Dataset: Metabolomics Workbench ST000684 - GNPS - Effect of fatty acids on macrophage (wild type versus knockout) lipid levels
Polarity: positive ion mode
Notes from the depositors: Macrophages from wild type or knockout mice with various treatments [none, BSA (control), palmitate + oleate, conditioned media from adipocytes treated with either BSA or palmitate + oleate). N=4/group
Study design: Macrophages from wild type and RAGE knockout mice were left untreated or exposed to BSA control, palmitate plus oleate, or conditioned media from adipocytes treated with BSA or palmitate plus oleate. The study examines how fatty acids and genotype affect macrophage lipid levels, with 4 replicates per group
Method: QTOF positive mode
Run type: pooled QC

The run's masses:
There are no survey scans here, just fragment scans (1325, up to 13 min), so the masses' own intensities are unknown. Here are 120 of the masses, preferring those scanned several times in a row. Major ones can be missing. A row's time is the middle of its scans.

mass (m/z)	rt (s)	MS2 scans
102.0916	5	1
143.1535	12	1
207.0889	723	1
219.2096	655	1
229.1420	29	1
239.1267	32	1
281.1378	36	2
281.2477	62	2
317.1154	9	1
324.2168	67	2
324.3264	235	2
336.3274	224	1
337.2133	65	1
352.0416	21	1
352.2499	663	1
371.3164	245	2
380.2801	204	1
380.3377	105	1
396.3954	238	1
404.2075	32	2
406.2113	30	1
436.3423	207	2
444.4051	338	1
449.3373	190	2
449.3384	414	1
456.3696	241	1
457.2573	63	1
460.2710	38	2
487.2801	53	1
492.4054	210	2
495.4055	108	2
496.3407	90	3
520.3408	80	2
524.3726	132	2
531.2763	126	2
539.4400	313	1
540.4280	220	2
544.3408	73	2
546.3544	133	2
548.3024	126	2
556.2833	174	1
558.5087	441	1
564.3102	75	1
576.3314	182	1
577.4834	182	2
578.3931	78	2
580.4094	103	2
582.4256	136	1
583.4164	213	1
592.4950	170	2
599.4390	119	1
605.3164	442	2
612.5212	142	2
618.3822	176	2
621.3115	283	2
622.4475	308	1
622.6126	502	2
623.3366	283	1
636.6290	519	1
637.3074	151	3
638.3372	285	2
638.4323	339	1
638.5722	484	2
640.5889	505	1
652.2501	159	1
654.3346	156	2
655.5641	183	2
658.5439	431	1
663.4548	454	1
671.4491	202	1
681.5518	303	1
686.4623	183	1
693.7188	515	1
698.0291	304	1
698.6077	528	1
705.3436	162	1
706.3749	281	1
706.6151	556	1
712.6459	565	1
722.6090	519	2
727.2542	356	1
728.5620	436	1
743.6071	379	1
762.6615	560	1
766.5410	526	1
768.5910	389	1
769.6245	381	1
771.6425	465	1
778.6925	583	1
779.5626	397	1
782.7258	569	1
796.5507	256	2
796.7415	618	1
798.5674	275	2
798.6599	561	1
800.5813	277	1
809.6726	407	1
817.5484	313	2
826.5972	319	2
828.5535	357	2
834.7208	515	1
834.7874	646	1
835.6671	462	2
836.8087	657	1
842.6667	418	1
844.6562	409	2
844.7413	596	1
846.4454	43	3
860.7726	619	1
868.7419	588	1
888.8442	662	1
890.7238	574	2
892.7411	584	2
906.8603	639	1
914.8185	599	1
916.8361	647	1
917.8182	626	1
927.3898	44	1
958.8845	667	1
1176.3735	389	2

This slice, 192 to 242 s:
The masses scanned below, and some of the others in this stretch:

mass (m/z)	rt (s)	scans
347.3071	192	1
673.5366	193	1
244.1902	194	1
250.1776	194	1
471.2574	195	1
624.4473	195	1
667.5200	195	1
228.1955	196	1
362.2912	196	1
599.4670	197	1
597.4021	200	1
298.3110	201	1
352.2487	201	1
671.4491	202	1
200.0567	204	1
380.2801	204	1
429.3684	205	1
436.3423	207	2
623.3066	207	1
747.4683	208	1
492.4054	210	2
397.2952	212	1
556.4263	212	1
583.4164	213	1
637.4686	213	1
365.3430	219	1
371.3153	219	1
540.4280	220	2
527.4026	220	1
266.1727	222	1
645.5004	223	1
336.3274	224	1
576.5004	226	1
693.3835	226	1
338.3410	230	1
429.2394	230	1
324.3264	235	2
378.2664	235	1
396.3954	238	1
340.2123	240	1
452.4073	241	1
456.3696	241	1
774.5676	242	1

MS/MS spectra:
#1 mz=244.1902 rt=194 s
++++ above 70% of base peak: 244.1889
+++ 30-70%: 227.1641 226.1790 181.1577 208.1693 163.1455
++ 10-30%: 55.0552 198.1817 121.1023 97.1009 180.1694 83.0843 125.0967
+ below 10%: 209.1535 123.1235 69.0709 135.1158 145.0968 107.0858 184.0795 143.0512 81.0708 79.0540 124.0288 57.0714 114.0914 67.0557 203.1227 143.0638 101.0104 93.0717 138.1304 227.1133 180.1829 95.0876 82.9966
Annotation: Ion formula C13H26NO3+; adduct and structure open. Estimated probability 1.00.
Candidates for C13H25NO3 [M+H]+, with the chance of each:
13-amino-13-oxotridecanoic acid, NC(=O)CCCCCCCCCCCC(=O)O (in silico) (11%)
something else (89%)
Peak formulas, by exact mass:
244.1889 precursor
227.1641 C13H23O3+ loss of NH3
226.1790 C13H24NO2+ loss of H2O
209.1535 C13H21O2+ loss of H2O + NH3
208.1693 C13H22NO+ loss of 2 H2O
181.1577 C12H21O+ loss of CH5NO2
135.1158 C10H15+
125.0967 C8H13O+
114.0914 C6H12NO+
107.0858 C8H11+
97.1009 C7H13+
83.0843 C6H11+
79.0540 C6H7+

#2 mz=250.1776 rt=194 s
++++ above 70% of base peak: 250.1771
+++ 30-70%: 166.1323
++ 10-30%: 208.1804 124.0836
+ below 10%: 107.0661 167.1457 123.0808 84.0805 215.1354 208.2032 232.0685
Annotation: [M+Na]+ of C13H25NO2; a weak lead is 13-aminotridec-8-enoic acid, NCCCCC=CCCCCCCC(=O)O or something close to it. Estimated probability 0.63. Class: Fatty Acyls. This ion alone may not settle the call.
Peak formulas, by exact mass:
250.1771 precursor
123.0808 C8H11O+
84.0805 C5H10N+

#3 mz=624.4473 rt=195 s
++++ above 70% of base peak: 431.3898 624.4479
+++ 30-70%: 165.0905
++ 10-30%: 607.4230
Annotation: Likely formula C35H58O8 ([M+NH4]+, ion C35H62NO8+). Estimated probability 1.00.
Candidates for C35H58O8 [M+NH4]+, with the chance of each:
Cc1c(C)c2c(c(C)c1OC1OC(C(=O)O)C(O)C(O)C1O)CCC(C)(CCCC(C)CCCC(C)CCCC(C)C)O2 (in silico) (23%)
something else (77%)
Peak formulas, by exact mass:
624.4479 precursor
607.4230 C35H59O8+ loss of NH3
431.3898 C29H51O2+
165.0905 C10H13O2+

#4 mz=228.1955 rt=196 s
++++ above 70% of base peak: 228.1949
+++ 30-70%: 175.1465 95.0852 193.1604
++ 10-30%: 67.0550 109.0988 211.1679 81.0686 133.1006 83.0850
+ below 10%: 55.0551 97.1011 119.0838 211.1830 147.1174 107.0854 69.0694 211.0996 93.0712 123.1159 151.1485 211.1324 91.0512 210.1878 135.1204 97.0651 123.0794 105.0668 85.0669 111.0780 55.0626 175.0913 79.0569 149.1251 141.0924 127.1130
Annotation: Appears at about the same time as scan 2, and together they fit one molecule, C13H25NO2, as [M+Na]+ there and [M+H]+ here. The ion is then C13H26NO2+.
Peak formulas, by exact mass:
228.1949 precursor
211.1679 C13H23O2+ loss of NH3
175.1465 C13H19+ loss of 2 H2O + NH3
151.1485 C11H19+ loss of C2H7NO2
147.1174 C11H15+
133.1006 C10H13+
123.1159 C9H15+
123.0794 C8H11O+
107.0854 C8H11+
97.1011 C7H13+
97.0651 C6H9O+
95.0852 C7H11+
83.0850 C6H11+
81.0686 C6H9+
69.0694 C5H9+
67.0550 C5H7+
55.0551 C4H7+

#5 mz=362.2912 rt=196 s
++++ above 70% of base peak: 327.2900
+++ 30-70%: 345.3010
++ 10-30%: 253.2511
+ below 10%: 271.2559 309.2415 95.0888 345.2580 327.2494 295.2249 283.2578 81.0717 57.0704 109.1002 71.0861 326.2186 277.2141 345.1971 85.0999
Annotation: Best ion formula, uncertain: C19H40NO5+. Some main peaks are unassigned, so the spectrum may be mixed.

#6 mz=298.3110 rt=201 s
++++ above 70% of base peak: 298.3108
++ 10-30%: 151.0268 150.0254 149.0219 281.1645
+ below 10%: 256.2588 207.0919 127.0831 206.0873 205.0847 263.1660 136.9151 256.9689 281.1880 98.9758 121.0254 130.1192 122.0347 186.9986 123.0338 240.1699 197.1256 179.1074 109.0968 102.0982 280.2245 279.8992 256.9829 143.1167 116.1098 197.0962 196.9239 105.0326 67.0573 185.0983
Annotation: Best ion formula, uncertain: C19H40NO+. This spectrum alone may not be enough to confirm it.

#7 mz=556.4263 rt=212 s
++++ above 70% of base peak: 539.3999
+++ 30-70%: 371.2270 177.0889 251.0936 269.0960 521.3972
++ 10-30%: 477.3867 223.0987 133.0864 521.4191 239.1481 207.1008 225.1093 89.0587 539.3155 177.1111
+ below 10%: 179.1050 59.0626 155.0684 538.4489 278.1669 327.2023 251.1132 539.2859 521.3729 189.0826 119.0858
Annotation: Losses from the precursor: NH3 to 539.3999. By mass alone: 133.0864 C6H13O3+, 89.0587 C4H9O2+. Formula: undetermined. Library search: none.

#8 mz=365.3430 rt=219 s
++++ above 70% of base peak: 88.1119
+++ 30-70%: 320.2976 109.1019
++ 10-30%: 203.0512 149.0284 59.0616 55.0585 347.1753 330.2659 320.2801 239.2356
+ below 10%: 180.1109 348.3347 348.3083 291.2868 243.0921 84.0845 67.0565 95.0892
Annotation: By mass alone: 109.1019 C8H13+, 88.1119 C5H14N+. Formula: undetermined. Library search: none.

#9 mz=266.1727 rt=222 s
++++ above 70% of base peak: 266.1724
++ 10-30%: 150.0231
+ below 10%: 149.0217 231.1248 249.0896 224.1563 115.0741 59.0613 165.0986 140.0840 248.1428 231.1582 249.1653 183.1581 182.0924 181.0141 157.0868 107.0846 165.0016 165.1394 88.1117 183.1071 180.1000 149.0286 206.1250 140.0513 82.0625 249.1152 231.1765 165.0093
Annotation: By mass alone: 107.0846 C8H11+, 88.1117 C5H14N+, 59.0613 C2H7N2+. Formula: undetermined. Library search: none.

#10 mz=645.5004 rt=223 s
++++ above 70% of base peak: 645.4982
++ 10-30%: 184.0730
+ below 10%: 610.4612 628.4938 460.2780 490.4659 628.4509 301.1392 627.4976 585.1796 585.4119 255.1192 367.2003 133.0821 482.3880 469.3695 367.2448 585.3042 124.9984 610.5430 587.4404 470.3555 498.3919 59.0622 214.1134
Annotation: Level 3: SM 30:2;O2 | C35H69N2O6P | [M+H]+.
Peak formulas, by exact mass:
645.4982 precursor
610.4612 C35H65NO5P+ loss of H2O + NH3
587.4404 C33H64O6P+ loss of C2H6N2
460.2780 C23H43NO6P+
367.2003 C15H32N2O6P+
184.0730 C5H15NO4P+

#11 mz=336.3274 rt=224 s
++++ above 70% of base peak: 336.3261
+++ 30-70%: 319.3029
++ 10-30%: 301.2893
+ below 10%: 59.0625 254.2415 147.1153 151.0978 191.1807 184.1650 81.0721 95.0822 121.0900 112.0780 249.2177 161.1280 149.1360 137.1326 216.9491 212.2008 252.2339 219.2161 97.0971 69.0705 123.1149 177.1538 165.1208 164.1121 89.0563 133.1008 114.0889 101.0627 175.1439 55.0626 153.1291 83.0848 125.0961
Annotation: Ion formula C22H42NO+; adduct and structure open. This scan alone may not settle the call.

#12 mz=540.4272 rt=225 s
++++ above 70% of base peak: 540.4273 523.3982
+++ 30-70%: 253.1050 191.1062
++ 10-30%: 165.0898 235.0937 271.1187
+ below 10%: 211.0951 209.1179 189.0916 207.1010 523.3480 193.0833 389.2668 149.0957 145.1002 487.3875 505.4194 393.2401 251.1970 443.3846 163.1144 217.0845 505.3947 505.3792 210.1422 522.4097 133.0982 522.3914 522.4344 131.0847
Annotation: Best ion formula, uncertain: C31H58NO6+. Estimated probability 0.69.
Peak formulas, by exact mass:
540.4273 precursor
523.3982 C31H55O6+ loss of NH3
253.1050 C13H17O5+
211.0951 C11H15O4+
209.1179 C12H17O3+
207.1010 C12H15O3+
191.1062 C12H15O2+
189.0916 C12H13O2+
165.0898 C10H13O2+
149.0957 C10H13O+
145.1002 C11H13+

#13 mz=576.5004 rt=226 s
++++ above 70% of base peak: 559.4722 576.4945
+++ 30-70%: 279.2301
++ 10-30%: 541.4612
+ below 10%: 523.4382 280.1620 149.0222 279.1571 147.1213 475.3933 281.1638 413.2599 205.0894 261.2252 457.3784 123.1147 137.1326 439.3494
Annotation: Likely formula C36H62O4 ([M+NH4]+, ion C36H66NO4+). Estimated probability 0.94.
Peak formulas, by exact mass:
576.4945 precursor
559.4722 C36H63O4+ loss of NH3
541.4612 C36H61O3+ loss of H2O + NH3
279.2301 C18H31O2+

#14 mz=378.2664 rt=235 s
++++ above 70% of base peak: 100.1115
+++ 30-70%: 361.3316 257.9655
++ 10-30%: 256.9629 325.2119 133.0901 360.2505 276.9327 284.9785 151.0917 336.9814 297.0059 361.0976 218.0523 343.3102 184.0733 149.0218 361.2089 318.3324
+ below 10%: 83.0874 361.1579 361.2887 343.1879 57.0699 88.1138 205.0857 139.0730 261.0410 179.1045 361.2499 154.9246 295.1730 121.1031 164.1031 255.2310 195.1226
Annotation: By mass alone: 100.1115 C6H14N+, 57.0699 C4H9+. Formula: undetermined. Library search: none.

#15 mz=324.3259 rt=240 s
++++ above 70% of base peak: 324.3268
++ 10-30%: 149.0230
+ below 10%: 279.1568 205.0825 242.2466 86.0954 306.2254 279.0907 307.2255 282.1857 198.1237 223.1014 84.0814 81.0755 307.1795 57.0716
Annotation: By mass alone: 86.0954 C5H12N+, 84.0814 C5H10N+. Formula: undetermined. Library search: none.

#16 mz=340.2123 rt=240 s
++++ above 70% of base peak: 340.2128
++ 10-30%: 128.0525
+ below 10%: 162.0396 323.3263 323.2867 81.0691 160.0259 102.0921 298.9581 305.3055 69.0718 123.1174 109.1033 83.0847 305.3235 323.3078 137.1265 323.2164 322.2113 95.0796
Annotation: By mass alone: 102.0921 C5H12NO+, 81.0691 C6H9+. Formula: undetermined. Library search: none.

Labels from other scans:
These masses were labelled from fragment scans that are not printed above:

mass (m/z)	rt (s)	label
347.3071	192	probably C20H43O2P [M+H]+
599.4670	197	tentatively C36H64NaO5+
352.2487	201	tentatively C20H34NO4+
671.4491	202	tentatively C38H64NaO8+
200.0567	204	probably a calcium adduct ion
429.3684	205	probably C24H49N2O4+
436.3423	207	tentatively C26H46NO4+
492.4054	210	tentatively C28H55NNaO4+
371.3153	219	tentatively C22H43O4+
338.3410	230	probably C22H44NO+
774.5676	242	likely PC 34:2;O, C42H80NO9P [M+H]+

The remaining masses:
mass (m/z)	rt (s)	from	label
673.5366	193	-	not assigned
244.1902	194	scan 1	C13H26NO3+
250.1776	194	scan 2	tentatively 13-aminotridec-8-enoic acid or an isomer, C13H25NO2 [M+Na]+
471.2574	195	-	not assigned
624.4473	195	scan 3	probably C35H58O8 [M+NH4]+
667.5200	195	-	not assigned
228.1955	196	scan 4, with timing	probably [M+H]+ of the molecule that gives 250.1776 (tentatively 13-aminotridec-8-enoic acid or an isomer)
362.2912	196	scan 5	tentatively C19H40NO5+ (the spectrum may be mixed)
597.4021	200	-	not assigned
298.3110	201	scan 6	tentatively C19H40NO+
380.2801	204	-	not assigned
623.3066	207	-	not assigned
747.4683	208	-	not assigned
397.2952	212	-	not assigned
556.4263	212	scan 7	not assigned
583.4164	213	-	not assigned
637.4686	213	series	probably an ethoxylated polymer, one of a series 44.026 Da apart in neutral mass
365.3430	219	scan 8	not assigned
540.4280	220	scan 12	tentatively C31H58NO6+
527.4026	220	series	probably an ethoxylated polymer, one of a series 44.026 Da apart in neutral mass
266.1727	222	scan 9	not assigned
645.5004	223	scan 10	SM 30:2;O2, C35H69N2O6P [M+H]+
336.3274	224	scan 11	probably C22H42NO+
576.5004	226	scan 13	probably C36H62O4 [M+NH4]+
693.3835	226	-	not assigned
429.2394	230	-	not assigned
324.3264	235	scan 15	not assigned
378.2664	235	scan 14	not assigned
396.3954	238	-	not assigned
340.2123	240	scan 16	not assigned
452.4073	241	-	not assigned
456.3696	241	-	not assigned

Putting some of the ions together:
- At 194 s, 2 masses probably come from one molecule, tentatively 13-aminotridec-8-enoic acid or an isomer (C13H25NO2): 250.1776 [M+Na]+ and 228.1955 [M+H]+.